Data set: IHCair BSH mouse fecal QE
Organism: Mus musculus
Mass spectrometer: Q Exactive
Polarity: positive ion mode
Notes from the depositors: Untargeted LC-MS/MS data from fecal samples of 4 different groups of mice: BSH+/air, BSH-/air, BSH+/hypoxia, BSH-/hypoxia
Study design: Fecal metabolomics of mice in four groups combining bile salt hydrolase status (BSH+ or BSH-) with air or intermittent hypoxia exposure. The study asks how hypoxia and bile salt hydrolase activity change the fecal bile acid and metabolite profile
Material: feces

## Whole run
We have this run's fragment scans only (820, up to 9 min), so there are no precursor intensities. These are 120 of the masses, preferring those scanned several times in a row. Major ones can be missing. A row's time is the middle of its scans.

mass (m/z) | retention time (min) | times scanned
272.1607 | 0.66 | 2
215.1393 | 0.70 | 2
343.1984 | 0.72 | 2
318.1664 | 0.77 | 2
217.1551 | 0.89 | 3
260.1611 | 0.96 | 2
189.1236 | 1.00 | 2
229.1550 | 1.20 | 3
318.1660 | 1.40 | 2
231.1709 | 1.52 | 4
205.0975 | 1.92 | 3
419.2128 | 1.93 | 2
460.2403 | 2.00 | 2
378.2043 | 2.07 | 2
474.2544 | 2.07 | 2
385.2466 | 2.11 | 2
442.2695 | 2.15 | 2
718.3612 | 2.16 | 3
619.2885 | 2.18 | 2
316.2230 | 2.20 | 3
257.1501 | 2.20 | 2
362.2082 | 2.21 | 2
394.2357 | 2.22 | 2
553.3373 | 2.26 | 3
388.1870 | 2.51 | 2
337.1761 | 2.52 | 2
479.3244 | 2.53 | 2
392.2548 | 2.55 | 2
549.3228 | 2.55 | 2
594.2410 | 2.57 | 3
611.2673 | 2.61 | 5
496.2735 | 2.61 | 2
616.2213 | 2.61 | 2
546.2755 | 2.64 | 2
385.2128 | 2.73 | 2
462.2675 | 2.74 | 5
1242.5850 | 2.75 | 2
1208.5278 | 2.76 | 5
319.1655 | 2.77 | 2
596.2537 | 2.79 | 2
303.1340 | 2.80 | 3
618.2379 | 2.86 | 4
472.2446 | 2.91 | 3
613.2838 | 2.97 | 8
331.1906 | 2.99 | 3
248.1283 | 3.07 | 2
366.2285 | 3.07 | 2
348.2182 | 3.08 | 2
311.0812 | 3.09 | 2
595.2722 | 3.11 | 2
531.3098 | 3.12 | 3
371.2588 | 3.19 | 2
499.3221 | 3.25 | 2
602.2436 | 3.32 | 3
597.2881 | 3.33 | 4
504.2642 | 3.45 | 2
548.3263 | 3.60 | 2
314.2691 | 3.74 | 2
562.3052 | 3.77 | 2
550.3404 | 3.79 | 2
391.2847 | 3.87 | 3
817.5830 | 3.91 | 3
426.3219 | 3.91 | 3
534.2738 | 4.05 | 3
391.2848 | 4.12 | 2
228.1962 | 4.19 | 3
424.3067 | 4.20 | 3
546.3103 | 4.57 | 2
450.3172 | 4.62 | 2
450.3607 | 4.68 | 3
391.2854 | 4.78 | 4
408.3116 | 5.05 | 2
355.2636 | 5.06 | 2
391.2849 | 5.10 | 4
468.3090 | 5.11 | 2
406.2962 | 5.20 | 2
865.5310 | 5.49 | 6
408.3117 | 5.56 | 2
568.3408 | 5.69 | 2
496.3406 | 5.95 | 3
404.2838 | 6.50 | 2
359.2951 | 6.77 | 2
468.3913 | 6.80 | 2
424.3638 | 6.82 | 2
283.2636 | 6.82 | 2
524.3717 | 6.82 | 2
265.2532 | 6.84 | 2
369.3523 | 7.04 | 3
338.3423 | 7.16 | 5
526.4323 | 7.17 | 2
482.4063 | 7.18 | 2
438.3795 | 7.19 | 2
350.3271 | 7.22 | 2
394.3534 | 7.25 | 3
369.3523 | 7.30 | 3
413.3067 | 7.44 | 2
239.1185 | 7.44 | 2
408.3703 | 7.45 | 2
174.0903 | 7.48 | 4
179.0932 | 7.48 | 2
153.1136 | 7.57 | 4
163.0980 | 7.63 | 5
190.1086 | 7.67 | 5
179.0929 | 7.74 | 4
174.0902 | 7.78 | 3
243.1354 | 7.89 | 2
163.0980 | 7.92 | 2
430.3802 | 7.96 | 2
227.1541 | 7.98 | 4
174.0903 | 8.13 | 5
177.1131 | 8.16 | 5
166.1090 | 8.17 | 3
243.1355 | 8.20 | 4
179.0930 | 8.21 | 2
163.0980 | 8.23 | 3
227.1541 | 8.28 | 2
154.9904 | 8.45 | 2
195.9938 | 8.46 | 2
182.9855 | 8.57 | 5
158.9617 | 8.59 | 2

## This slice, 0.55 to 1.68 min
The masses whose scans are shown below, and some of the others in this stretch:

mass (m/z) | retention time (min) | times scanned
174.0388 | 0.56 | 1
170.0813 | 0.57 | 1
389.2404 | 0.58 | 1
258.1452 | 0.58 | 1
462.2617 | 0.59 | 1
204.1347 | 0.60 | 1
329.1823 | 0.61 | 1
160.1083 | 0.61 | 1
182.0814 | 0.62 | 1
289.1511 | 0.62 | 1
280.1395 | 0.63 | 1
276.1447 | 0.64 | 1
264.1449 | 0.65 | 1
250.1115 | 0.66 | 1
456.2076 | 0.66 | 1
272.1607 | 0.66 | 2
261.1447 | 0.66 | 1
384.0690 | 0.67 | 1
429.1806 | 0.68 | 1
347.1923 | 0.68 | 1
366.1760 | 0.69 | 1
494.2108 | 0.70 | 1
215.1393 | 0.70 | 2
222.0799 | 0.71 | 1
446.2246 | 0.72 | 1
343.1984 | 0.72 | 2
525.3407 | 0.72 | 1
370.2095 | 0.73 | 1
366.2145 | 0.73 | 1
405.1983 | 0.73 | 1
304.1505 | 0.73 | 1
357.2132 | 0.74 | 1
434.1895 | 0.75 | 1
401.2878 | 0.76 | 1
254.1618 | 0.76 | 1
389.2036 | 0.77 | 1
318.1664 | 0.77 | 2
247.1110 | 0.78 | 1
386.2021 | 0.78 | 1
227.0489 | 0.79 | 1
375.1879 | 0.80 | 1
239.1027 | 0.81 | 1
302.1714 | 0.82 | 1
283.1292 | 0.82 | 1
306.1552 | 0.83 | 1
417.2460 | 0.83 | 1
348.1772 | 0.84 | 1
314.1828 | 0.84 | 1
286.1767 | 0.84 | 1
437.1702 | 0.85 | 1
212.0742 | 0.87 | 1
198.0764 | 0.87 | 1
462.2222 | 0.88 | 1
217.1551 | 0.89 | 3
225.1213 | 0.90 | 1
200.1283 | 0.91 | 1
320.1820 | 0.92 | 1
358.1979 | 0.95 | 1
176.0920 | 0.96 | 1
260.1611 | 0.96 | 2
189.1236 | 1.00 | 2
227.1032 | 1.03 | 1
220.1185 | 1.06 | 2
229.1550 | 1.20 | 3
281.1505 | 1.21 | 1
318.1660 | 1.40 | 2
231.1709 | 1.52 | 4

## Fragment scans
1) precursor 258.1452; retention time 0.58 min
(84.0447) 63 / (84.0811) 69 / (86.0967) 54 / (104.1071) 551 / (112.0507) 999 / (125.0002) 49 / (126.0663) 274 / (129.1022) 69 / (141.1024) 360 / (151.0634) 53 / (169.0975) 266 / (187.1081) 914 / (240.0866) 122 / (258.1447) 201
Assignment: Tentative composition C11H20N3O4+.
Fragment ions:
84.0447 = C4H6NO+
84.0811 = C5H10N+
86.0967 = C5H12N+
104.1071 = C5H14NO+
112.0507 = C4H6N3O+
126.0663 = C5H8N3O+
129.1022 = C6H13N2O+
141.1024 = C7H13N2O+
169.0975 = C8H13N2O2+ (C3H7NO2 lost)
187.1081 = C8H15N2O3+ (C3H5NO lost)
258.1447 = C11H20N3O4+ (precursor)

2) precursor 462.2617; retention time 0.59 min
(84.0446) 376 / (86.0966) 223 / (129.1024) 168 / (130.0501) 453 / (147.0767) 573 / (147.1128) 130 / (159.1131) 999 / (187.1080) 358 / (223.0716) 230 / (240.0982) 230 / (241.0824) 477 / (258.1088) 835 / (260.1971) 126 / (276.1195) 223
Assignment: Low-mass fragments fit 159.1131 C7H15N2O2+, 147.1128 C6H15N2O2+, 147.0767 C5H11N2O3+, 130.0501 C5H8NO3+, 129.1024 C6H13N2O+, 86.0966 C5H12N+, 84.0446 C4H6NO+. Often a marker: 86.0966 (leucine or isoleucine immonium), 84.0446 (glutamate or glutamine fragment); isomers are possible. Formula: undetermined. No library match.

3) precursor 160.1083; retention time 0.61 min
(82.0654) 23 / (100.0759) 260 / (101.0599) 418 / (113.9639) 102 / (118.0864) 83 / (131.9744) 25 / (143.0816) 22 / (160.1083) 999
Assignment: Composition C6H14N3O2+; not identified further. Likely class: Carboxylic acids and derivatives.
Fragment ions:
82.0654 = C5H8N+ (CH6N2O2 lost)
100.0759 = C5H10NO+ (CH4N2O lost)
101.0599 = C5H9O2+ (CH5N3 lost)
118.0864 = C5H12NO2+ (CH2N2 lost)
143.0816 = C6H11N2O2+ (NH3 lost)
160.1083 = C6H14N3O2+ (precursor)

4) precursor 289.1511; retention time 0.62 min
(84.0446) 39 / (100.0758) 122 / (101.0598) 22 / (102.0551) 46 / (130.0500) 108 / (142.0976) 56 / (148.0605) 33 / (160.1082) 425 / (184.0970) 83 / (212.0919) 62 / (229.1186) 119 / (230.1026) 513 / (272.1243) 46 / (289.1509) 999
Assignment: Ion C11H21N4O5+, likely [M+H]+ of C11H20N4O5; structure open.
Fragment ions:
84.0446 = C4H6NO+
100.0758 = C5H10NO+
101.0598 = C5H9O2+
102.0551 = C4H8NO2+
130.0500 = C5H8NO3+
142.0976 = C6H12N3O+
148.0605 = C5H10NO4+
160.1082 = C6H14N3O2+
184.0970 = C9H14NO3+
212.0919 = C10H14NO4+ (CH7N3O lost)
229.1186 = C10H17N2O4+ (CH4N2O lost)
230.1026 = C10H16NO5+ (CH5N3 lost)
272.1243 = C11H18N3O5+ (NH3 lost)
289.1509 = C11H21N4O5+ (precursor)
Structure candidates for C11H20N4O5 [M+H]+, most likely first:
N=C(N)NCCCCC(=O)NC(CCC(=O)O)C(=O)O (in silico), p=21%
not listed, p=79%

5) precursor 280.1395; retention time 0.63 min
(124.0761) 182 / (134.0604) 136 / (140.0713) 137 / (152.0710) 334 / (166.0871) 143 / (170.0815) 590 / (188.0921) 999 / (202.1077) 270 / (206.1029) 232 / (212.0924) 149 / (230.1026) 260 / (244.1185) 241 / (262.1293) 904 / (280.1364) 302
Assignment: Ion C11H22NO7+, likely [M+H]+ of C11H21NO7; structure open.
Fragment ions:
124.0761 = C7H10NO+
134.0604 = C8H8NO+
140.0713 = C7H10NO2+
152.0710 = C8H10NO2+
166.0871 = C9H12NO2+
170.0815 = C8H12NO3+
188.0921 = C8H14NO4+ (C3H8O3 lost)
202.1077 = C9H16NO4+ (C2H6O3 lost)
206.1029 = C8H16NO5+ (C3H6O2 lost)
212.0924 = C10H14NO4+
230.1026 = C10H16NO5+
244.1185 = C11H18NO5+ (2 H2O lost)
262.1293 = C11H20NO6+ (H2O lost)
280.1364 = C11H22NO7+ (precursor)

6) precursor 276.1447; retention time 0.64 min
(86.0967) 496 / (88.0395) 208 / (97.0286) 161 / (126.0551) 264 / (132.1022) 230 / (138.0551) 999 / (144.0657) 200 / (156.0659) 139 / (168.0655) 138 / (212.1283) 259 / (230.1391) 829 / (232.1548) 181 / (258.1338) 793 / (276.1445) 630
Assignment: Composition C12H22NO6+; not identified further. Likely class: Carboxylic acids and derivatives.
Fragment ions:
86.0967 = C5H12N+
88.0395 = C3H6NO2+
97.0286 = C5H5O2+
126.0551 = C6H8NO2+
132.1022 = C6H14NO2+
138.0551 = C7H8NO2+
144.0657 = C6H10NO3+
156.0659 = C7H10NO3+
212.1283 = C11H18NO3+ (CH2O2 + H2O lost)
230.1391 = C11H20NO4+ (CH2O2 lost)
232.1548 = C11H22NO4+ (CO2 lost)
258.1338 = C12H20NO5+ (H2O lost)
276.1445 = C12H22NO6+ (precursor)
Structure candidates for C12H23NO7 [M+H-H2O]+, most likely first:
CC(C)CC(NC(C=O)C(O)C(O)C(O)CO)C(=O)O, p=24%
CC(C)CC(NCC(=O)C(O)C(O)C(O)CO)C(=O)O, p=6%
not listed, p=70%

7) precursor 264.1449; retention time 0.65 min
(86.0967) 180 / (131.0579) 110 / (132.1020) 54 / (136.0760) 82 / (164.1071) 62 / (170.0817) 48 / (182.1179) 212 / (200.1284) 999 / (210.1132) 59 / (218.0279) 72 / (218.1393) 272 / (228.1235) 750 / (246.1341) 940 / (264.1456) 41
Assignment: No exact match. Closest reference: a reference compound, CC(C)CC(NC(C=O)C(O)C(O)C(O)CO)C(=O)O ([M+H]+ 294.1547), shifted by -30.0106 (-CH2O). (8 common, 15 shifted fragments) So [M+H]+ of C11H21NO6. The formula is firmer than the structure.
Fragment ions:
86.0967 = C5H12N+
132.1020 = C6H14NO2+
164.1071 = C10H14NO+
182.1179 = C10H16NO2+
200.1284 = C10H18NO3+ (CH2O2 + H2O lost)
210.1132 = C11H16NO3+ (3 H2O lost)
218.1393 = C10H20NO4+ (CH2O2 lost)
228.1235 = C11H18NO4+ (2 H2O lost)
246.1341 = C11H20NO5+ (H2O lost)
264.1456 = C11H22NO6+ (precursor)

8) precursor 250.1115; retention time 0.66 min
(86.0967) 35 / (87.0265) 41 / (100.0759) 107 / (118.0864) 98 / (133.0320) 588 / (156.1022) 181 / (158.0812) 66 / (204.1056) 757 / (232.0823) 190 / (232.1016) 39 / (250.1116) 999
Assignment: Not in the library, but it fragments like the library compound (CCCNC(CCSC)C(=O)O) offset by +58.0055 = +C2H2O2. 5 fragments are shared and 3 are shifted. That gives C10H19NO4S ([M+H]+). The link is tentative.
Fragment ions:
87.0265 = C4H7S+
133.0320 = C5H9O2S+
156.1022 = C8H14NO2+ (C2H6O2S lost)
204.1056 = C9H18NO2S+ (CH2O2 lost)
250.1116 = C10H20NO4S+ (precursor)

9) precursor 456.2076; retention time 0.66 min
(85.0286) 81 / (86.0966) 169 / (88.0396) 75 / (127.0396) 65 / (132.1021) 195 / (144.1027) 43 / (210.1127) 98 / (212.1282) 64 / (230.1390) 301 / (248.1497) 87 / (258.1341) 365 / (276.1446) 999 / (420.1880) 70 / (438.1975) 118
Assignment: Composition C18H34NO12+; not identified further.
Fragment ions:
85.0286 = C4H5O2+
86.0966 = C5H12N+
88.0396 = C3H6NO2+
127.0396 = C6H7O3+
132.1021 = C6H14NO2+
144.1027 = C7H14NO2+
210.1127 = C11H16NO3+
212.1282 = C11H18NO3+
230.1390 = C11H20NO4+
248.1497 = C11H22NO5+
258.1341 = C12H20NO5+
276.1446 = C12H22NO6+
420.1880 = C18H30NO10+ (2 H2O lost)
438.1975 = C18H32NO11+ (H2O lost)

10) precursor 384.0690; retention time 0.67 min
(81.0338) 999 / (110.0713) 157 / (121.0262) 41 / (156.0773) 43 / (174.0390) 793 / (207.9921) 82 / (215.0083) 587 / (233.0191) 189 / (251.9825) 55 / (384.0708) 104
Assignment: Ion C11H16N5NaO7P+, likely [M+Na]+ of C11H16N5O7P; structure open.
Fragment ions:
81.0338 = C5H5O+
110.0713 = C5H8N3+
121.0262 = C5H6NaO2+
156.0773 = C6H10N3O2+
384.0708 = C11H16N5NaO7P+ (precursor)
Structure candidates for C11H16N5O7P [M+Na]+, most likely first:
COP(=O)(O)OCC1OC(n2cnc3c(=O)[nH]c(N)nc32)CC1O, p=48%
not listed, p=52%

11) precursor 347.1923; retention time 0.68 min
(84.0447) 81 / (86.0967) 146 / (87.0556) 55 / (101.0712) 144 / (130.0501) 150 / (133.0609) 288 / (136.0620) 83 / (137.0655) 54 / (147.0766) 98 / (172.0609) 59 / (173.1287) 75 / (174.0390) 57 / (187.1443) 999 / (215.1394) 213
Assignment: Ion C14H27N4O6+, likely [M+H]+ of C14H26N4O6; structure open. Likely class: Polypeptides.
Fragment ions:
84.0447 = C4H6NO+
86.0967 = C5H12N+
87.0556 = C3H7N2O+
101.0712 = C4H9N2O+
130.0501 = C5H8NO3+
133.0609 = C4H9N2O3+
147.0766 = C5H11N2O3+
172.0609 = C7H10NO4+
173.1287 = C8H17N2O2+
174.0390 = C6H8NO5+
187.1443 = C9H19N2O2+
215.1394 = C10H19N2O3+
Structure candidates for C14H26N4O6 [M+H]+, most likely first:
Thr-Leu-Asn, CC(C)CC(NC(=O)C(N)C(C)O)C(=O)NC(CC(N)=O)C(=O)O, p=12%
Thr-Ile-Asn, CCC(C)C(NC(=O)C(N)C(C)O)C(=O)NC(CC(N)=O)C(=O)O, p=3%
not listed, p=85%

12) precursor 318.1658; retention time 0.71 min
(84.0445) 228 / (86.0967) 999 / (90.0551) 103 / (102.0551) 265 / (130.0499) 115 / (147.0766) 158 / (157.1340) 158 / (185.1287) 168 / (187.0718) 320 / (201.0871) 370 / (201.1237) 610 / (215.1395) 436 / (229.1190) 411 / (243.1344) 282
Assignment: Ion C13H24N3O6+, likely [M+H]+ of C13H23N3O6; structure open. Likely class: Polypeptides.
Fragment ions:
84.0445 = C4H6NO+
86.0967 = C5H12N+
90.0551 = C3H8NO2+
102.0551 = C4H8NO2+
130.0499 = C5H8NO3+
147.0766 = C5H11N2O3+
157.1340 = C8H17N2O+
185.1287 = C9H17N2O2+
187.0718 = C7H11N2O4+
201.0871 = C8H13N2O4+
201.1237 = C9H17N2O3+
215.1395 = C10H19N2O3+
229.1190 = C10H17N2O4+ (C3H7NO2 lost)
243.1344 = C11H19N2O4+ (C2H5NO2 lost)

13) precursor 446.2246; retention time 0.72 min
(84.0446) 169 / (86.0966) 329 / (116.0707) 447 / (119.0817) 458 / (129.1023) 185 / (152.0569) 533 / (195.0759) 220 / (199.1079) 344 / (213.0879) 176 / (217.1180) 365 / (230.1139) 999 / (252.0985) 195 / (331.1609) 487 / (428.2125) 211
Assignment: Ion C18H32N5O8+, likely [M+H]+ of C18H31N5O8; structure open. Likely class: Carboxylic acids and derivatives.
Fragment ions:
84.0446 = C4H6NO+
86.0966 = C5H12N+
116.0707 = C5H10NO2+
119.0817 = C4H11N2O2+
129.1023 = C6H13N2O+
152.0569 = C5H6N5O+
195.0759 = C9H11N2O3+
199.1079 = C9H15N2O3+
213.0879 = C9H13N2O4+
217.1180 = C9H17N2O4+
230.1139 = C9H16N3O4+
252.0985 = C11H14N3O4+
331.1609 = C13H23N4O6+
Structure candidates for C18H31N5O8 [M+H]+, most likely first:
CC(O)C(N)C(=O)NC(CCC(N)=O)C(=O)NC(C(=O)N1CCCC1C(=O)O)C(C)O (in silico), p=19%
not listed, p=81%

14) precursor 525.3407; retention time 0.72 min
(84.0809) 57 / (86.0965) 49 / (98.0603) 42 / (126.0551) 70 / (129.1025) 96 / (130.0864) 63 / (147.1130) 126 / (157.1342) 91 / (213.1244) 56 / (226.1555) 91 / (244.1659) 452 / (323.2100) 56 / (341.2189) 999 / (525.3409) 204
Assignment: Ion C25H45N6O6+, likely [M+H]+ of C25H44N6O6; structure open. Likely class: Polypeptides.
Fragment ions:
84.0809 = C5H10N+
86.0965 = C5H12N+
98.0603 = C5H8NO+
126.0551 = C6H8NO2+
129.1025 = C6H13N2O+
130.0864 = C6H12NO2+
147.1130 = C6H15N2O2+
157.1342 = C8H17N2O+
213.1244 = C10H17N2O3+
226.1555 = C11H20N3O2+
244.1659 = C11H22N3O3+
341.2189 = C16H29N4O4+
525.3409 = C25H45N6O6+ (precursor)
Structure candidates for C25H44N6O6 [M+H]+, most likely first:
CCC(C)C(NC(=O)C(C)N)C(=O)N1CCCC1C(=O)N1CCCC1C(=O)NC(CCCCN)C(=O)O (in silico), p=15%
CC(C)CC(NC(=O)C(C)N)C(=O)N1CCCC1C(=O)N1CCCC1C(=O)NC(CCCCN)C(=O)O (in silico), p=9%
not listed, p=76%

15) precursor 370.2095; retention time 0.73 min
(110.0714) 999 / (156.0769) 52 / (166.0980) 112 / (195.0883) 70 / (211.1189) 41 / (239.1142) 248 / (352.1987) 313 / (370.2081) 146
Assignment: Tentatively CC(C)CC(N)C(=O)NC(C(=O)NC(Cc1cnc[nH]1)C(=O)O)C(C)O or a related isomer (C16H27N5O5, [M+H]+).
Fragment ions:
110.0714 = C5H8N3+
156.0769 = C6H10N3O2+
166.0980 = C8H12N3O+
195.0883 = C8H11N4O2+
211.1189 = C9H15N4O2+
239.1142 = C10H15N4O3+
352.1987 = C16H26N5O4+ (H2O lost)
370.2081 = C16H28N5O5+ (precursor)

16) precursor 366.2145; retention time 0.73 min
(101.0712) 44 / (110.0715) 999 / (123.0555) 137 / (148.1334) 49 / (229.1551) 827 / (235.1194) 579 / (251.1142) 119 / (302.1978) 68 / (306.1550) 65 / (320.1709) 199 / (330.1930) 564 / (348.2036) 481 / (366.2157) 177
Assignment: Ion C17H28N5O4+, likely [M+H]+ of C17H27N5O4; structure open.
Fragment ions:
101.0712 = C4H9N2O+
110.0715 = C5H8N3+
123.0555 = C6H7N2O+
148.1334 = C7H18NO2+
229.1551 = C11H21N2O3+
235.1194 = C11H15N4O2+
251.1142 = C11H15N4O3+
302.1978 = C16H24N5O+ (CH2O2 + H2O lost)
320.1709 = C15H22N5O3+ (C2H6O lost)
330.1930 = C17H24N5O2+ (2 H2O lost)
348.2036 = C17H26N5O3+ (H2O lost)
366.2157 = C17H28N5O4+ (precursor)

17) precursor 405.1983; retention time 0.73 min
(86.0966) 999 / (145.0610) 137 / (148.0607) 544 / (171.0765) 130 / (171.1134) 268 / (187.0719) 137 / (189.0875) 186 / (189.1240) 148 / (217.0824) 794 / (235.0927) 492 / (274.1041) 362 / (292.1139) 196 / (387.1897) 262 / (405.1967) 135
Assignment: Ion C16H29N4O8+, likely [M+H]+ of C16H28N4O8; structure open. Likely class: Polypeptides.
Fragment ions:
86.0966 = C5H12N+
145.0610 = C5H9N2O3+
148.0607 = C5H10NO4+
171.0765 = C7H11N2O3+
171.1134 = C8H15N2O2+
187.0719 = C7H11N2O4+
189.0875 = C7H13N2O4+
189.1240 = C8H17N2O3+
217.0824 = C8H13N2O5+
235.0927 = C8H15N2O6+
274.1041 = C10H16N3O6+
292.1139 = C10H18N3O7+
387.1897 = C16H27N4O7+ (H2O lost)
405.1967 = C16H29N4O8+ (precursor)
Structure candidates for C16H28N4O8 [M+H]+, most likely first:
CC(C)CC(N)C(=O)NCC(=O)NC(CO)C(=O)NC(CCC(=O)O)C(=O)O, p=13%
not listed, p=87%

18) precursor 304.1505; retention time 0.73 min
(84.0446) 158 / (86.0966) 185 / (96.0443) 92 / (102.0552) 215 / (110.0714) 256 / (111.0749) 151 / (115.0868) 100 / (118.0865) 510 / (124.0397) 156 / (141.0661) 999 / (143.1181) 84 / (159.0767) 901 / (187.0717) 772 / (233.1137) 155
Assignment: Ion C12H22N3O6+, likely [M+H]+ of C12H21N3O6; structure open.
Fragment ions:
84.0446 = C4H6NO+
86.0966 = C5H12N+
96.0443 = C5H6NO+
102.0552 = C4H8NO2+
110.0714 = C5H8N3+
115.0868 = C5H11N2O+
118.0865 = C5H12NO2+
124.0397 = C6H6NO2+
141.0661 = C6H9N2O2+
143.1181 = C7H15N2O+
159.0767 = C6H11N2O3+
187.0717 = C7H11N2O4+
233.1137 = C9H17N2O5+ (C3H5NO lost)

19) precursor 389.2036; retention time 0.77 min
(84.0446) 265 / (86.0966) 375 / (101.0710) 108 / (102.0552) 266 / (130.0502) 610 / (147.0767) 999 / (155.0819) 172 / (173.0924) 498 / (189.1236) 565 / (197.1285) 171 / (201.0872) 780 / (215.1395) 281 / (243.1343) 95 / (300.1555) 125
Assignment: Ion C16H29N4O7+, likely [M+H]+ of C16H28N4O7; structure open. Likely class: Polypeptides.
Fragment ions:
84.0446 = C4H6NO+
86.0966 = C5H12N+
101.0710 = C4H9N2O+
102.0552 = C4H8NO2+
130.0502 = C5H8NO3+
147.0767 = C5H11N2O3+
155.0819 = C7H11N2O2+
173.0924 = C7H13N2O3+
189.1236 = C8H17N2O3+
197.1285 = C10H17N2O2+
201.0872 = C8H13N2O4+
215.1395 = C10H19N2O3+
243.1343 = C11H19N2O4+
300.1555 = C13H22N3O5+ (C3H7NO2 lost)

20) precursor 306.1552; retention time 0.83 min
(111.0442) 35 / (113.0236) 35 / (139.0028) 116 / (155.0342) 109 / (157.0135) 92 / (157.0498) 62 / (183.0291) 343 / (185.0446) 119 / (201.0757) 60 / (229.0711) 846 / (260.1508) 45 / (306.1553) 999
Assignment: Tentative composition C13H24NO7+.
Fragment ions:
111.0442 = C6H7O2+
113.0236 = C5H5O3+
155.0342 = C7H7O4+
157.0135 = C6H5O5+
157.0498 = C7H9O4+
201.0757 = C9H13O5+
229.0711 = C10H13O6+
306.1553 = C13H24NO7+ (precursor)

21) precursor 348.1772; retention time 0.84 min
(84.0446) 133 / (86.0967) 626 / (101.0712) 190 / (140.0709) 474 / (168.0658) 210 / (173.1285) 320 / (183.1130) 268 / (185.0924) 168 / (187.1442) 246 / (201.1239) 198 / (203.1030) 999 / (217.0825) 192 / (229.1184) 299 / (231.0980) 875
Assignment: Ion C14H26N3O7+, likely [M+H]+ of C14H25N3O7; structure open.
Fragment ions:
84.0446 = C4H6NO+
86.0967 = C5H12N+
101.0712 = C4H9N2O+
140.0709 = C7H10NO2+
168.0658 = C8H10NO3+
173.1285 = C8H17N2O2+
183.1130 = C9H15N2O2+
185.0924 = C8H13N2O3+
187.1442 = C9H19N2O2+
201.1239 = C9H17N2O3+
203.1030 = C8H15N2O4+
217.0825 = C8H13N2O5+
229.1184 = C10H17N2O4+
231.0980 = C9H15N2O5+
Structure candidates for C14H25N3O7 [M+H]+, most likely first:
Thr-Glu-Val, CC(C)C(NC(=O)C(CCC(=O)O)NC(=O)C(N)C(C)O)C(=O)O, p=16%
Ile-Asp-Thr, CCC(C)C(N)C(=O)NC(CC(=O)O)C(=O)NC(C(=O)O)C(C)O, p=3%
not listed, p=81%

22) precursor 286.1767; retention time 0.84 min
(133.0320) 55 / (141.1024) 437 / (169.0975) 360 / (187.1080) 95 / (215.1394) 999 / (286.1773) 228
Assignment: Tentatively Ala-Pro-Val, CC(N)C(=O)N1CCCC1C(=O)NC(C(=O)O)C(C)C or a related isomer (C13H23N3O4, [M+H]+). Likely class: Carboxylic acids and derivatives.
Fragment ions:
141.1024 = C7H13N2O+
169.0975 = C8H13N2O2+
187.1080 = C8H15N2O3+ (C5H9NO lost)
215.1394 = C10H19N2O3+ (C3H5NO lost)
286.1773 = C13H24N3O4+ (precursor)

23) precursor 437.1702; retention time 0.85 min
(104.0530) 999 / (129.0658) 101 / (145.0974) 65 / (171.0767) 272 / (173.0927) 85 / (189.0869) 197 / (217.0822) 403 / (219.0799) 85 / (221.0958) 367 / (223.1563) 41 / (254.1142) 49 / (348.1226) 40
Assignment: Ion C16H29N4O8S+, likely [M+H]+ of C16H28N4O8S; structure open.
Fragment ions:
104.0530 = C4H10NS+
129.0658 = C5H9N2O2+
145.0974 = C6H13N2O2+
171.0767 = C7H11N2O3+
173.0927 = C7H13N2O3+
189.0869 = C7H13N2O4+
217.0822 = C8H13N2O5+
223.1563 = C11H19N4O+
254.1142 = C11H16N3O4+
348.1226 = C13H22N3O6S+ (C3H7NO2 lost)
Structure candidates for C16H28N4O8S [M+H]+, most likely first:
CSCCC(NC(=O)C(CCC(=O)O)NC(=O)C(N)CO)C(=O)NC(C)C(=O)O (in silico), p=9%
CSCCC(NC(=O)C(CC(=O)O)NC(=O)C(N)C(C)O)C(=O)NC(C)C(=O)O (in silico), p=4%
not listed, p=87%

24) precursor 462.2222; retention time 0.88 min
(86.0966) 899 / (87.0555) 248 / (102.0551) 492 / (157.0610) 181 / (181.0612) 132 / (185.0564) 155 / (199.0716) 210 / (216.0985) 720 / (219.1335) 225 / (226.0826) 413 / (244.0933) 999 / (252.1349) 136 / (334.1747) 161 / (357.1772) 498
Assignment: Tentative composition C18H32N5O9+. A better scan would help confirm this.
Fragment ions:
86.0966 = C5H12N+
87.0555 = C3H7N2O+
102.0551 = C4H8NO2+
157.0610 = C6H9N2O3+
181.0612 = C8H9N2O3+
185.0564 = C7H9N2O4+
199.0716 = C8H11N2O4+
216.0985 = C8H14N3O4+
219.1335 = C9H19N2O4+
226.0826 = C9H12N3O4+
244.0933 = C9H14N3O5+
252.1349 = C12H18N3O3+
357.1772 = C15H25N4O6+

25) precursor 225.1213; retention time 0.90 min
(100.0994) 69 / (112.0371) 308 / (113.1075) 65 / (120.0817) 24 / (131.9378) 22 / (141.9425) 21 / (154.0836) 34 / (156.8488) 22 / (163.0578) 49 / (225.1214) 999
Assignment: Ion C9H18N2NaO3+, likely [M+Na]+ of C9H18N2O3; structure open. Likely class: Carboxylic acids and derivatives. A better scan would help confirm this.
Fragment ions:
112.0371 = C3H7NNaO2+
113.1075 = C6H13N2+
120.0817 = C8H10N+
154.0836 = C6H13NNaO2+ (C3H5NO lost)
225.1214 = C9H18N2NaO3+ (precursor)
Structure candidates for C9H18N2O3 [M+Na]+, most likely first:
Leu-ala, CC(C)CC(N)C(=O)NC(C)C(=O)O, p=16%
Ala-Leu, CC(C)CC(NC(=O)C(C)N)C(=O)O, p=4%
not listed, p=80%

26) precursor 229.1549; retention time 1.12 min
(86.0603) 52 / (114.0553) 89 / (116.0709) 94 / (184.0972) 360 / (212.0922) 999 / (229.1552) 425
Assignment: Ion C11H21N2O3+, likely [M+H]+ of C11H20N2O3; structure open. Some main peaks are unassigned, so the spectrum may be mixed.

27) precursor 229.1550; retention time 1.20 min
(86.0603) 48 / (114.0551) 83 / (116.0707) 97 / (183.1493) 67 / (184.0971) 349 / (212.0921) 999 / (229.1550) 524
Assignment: Ion C11H21N2O3+, likely [M+H]+ of C11H20N2O3; structure open. Some main peaks are unassigned, so the spectrum may be mixed.

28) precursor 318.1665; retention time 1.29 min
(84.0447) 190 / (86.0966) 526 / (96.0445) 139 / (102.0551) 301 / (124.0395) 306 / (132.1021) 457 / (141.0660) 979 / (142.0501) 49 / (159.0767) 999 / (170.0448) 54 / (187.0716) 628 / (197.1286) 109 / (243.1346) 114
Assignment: Tentatively Gly-Glu-Leu, CC(C)CC(NC(=O)C(CCC(=O)O)NC(=O)CN)C(=O)O or a related isomer (C13H23N3O6, [M+H]+). Likely class: Carboxylic acids and derivatives.
Fragment ions:
84.0447 = C4H6NO+
86.0966 = C5H12N+
96.0445 = C5H6NO+
102.0551 = C4H8NO2+
124.0395 = C6H6NO2+
132.1021 = C6H14NO2+
141.0660 = C6H9N2O2+
142.0501 = C6H8NO3+
159.0767 = C6H11N2O3+
170.0448 = C7H8NO4+
187.0716 = C7H11N2O4+
197.1286 = C10H17N2O2+
243.1346 = C11H19N2O4+ (C2H5NO2 lost)
Structure candidates for C13H23N3O6 [M+H]+, most likely first:
Gly-Glu-Leu, CC(C)CC(NC(=O)C(CCC(=O)O)NC(=O)CN)C(=O)O, p=33%
Gly-Glu-Ile, CCC(C)C(NC(=O)C(CCC(=O)O)NC(=O)CN)C(=O)O, p=9%
not listed, p=58%

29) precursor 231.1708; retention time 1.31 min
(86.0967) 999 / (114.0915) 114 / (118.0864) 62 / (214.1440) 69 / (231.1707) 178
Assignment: Tentatively H-Ile-Val-OH, CCC(C)C(N)C(=O)NC(C(=O)O)C(C)C or a related isomer (C11H22N2O3, [M+H]+). Likely class: Carboxylic acids and derivatives.
Fragment ions:
86.0967 = C5H12N+
114.0915 = C6H12NO+
118.0864 = C5H12NO2+
214.1440 = C11H20NO3+ (NH3 lost)
231.1707 = C11H23N2O3+ (precursor)

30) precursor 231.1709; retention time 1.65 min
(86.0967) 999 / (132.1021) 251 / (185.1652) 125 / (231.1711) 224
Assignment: Tentatively H-Ile-Val-OH, CCC(C)C(N)C(=O)NC(C(=O)O)C(C)C or a related isomer (C11H22N2O3, [M+H]+). Likely class: Carboxylic acids and derivatives.
Fragment ions:
86.0967 = C5H12N+
132.1021 = C6H14NO2+ (C5H9NO lost)
185.1652 = C10H21N2O+ (CH2O2 lost)
231.1711 = C11H23N2O3+ (precursor)

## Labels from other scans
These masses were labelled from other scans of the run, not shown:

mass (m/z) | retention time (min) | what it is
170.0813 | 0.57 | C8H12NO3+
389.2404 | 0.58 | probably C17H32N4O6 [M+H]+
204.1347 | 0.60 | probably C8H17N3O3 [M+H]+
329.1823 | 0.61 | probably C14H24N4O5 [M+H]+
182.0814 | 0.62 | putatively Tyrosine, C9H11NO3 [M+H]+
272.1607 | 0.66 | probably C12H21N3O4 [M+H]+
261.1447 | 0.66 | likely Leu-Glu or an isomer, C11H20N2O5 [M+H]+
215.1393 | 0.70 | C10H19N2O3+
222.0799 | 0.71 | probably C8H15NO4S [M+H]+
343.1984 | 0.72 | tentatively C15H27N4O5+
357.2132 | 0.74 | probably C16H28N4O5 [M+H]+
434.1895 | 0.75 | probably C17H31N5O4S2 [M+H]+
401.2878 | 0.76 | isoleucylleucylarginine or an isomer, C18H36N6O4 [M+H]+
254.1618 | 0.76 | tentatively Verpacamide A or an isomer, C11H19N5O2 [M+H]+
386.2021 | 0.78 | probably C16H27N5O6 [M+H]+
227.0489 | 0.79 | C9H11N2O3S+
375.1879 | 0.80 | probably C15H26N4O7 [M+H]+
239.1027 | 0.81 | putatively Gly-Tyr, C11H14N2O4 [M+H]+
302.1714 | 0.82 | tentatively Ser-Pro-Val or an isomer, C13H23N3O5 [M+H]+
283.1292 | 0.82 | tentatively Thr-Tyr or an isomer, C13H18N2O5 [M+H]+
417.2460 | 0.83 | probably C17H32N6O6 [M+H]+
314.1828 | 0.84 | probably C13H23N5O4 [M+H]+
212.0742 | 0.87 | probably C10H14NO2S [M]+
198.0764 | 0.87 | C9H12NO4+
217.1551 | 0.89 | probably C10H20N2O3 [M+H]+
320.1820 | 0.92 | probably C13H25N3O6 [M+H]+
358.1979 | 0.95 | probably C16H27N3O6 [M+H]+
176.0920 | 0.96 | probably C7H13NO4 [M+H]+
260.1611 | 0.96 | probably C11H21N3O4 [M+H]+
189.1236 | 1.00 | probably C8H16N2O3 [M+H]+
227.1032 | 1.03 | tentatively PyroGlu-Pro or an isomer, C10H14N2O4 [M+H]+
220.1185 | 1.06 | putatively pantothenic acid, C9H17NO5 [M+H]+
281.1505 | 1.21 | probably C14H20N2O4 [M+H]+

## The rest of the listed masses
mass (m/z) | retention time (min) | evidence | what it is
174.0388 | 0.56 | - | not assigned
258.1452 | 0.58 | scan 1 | tentatively C11H20N3O4+
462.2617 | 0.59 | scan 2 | not assigned
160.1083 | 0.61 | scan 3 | C6H14N3O2+
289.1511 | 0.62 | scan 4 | probably C11H20N4O5 [M+H]+
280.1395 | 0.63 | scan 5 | probably C11H21NO7 [M+H]+
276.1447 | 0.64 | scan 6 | C12H22NO6+
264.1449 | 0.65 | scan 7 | probably C11H21NO6 [M+H]+
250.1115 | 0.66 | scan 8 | probably C10H19NO4S [M+H]+
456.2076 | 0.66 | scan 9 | C18H34NO12+
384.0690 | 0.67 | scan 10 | probably C11H16N5O7P [M+Na]+
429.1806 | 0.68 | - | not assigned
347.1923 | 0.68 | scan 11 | probably C14H26N4O6 [M+H]+
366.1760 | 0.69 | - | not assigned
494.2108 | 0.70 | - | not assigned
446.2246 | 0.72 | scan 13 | probably C18H31N5O8 [M+H]+
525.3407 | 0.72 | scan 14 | probably C25H44N6O6 [M+H]+
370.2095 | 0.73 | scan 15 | tentatively CC(C)CC(N)C(=O)NC(C(=O)NC(Cc1cnc[nH]1)C(=O)O)C(C)O or an isomer, C16H27N5O5 [M+H]+
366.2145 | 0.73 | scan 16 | probably C17H27N5O4 [M+H]+
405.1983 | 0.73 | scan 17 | probably C16H28N4O8 [M+H]+
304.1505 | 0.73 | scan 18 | probably C12H21N3O6 [M+H]+
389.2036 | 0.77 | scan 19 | probably C16H28N4O7 [M+H]+
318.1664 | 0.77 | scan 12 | probably C13H23N3O6 [M+H]+
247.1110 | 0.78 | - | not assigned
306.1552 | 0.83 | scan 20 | tentatively C13H24NO7+
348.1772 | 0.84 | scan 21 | probably C14H25N3O7 [M+H]+
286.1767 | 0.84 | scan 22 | tentatively Ala-Pro-Val or an isomer, C13H23N3O4 [M+H]+
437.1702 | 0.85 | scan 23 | probably C16H28N4O8S [M+H]+
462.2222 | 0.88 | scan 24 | tentatively C18H32N5O9+
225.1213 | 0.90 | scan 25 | probably C9H18N2O3 [M+Na]+
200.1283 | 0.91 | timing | probably [M+H-NH3]+ of the molecule that gives 217.1551 (C10H20N2O3)
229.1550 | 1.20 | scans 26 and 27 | probably C11H20N2O3 [M+H]+ (the spectrum may be mixed)
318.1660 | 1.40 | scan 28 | tentatively Gly-Glu-Leu or an isomer, C13H23N3O6 [M+H]+
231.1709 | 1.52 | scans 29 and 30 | tentatively H-Ile-Val-OH or an isomer, C11H22N2O3 [M+H]+

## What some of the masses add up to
- At 0.89 min, 2 masses probably come from one molecule, C10H20N2O3: 217.1551 [M+H]+ and 200.1283 [M+H-NH3]+.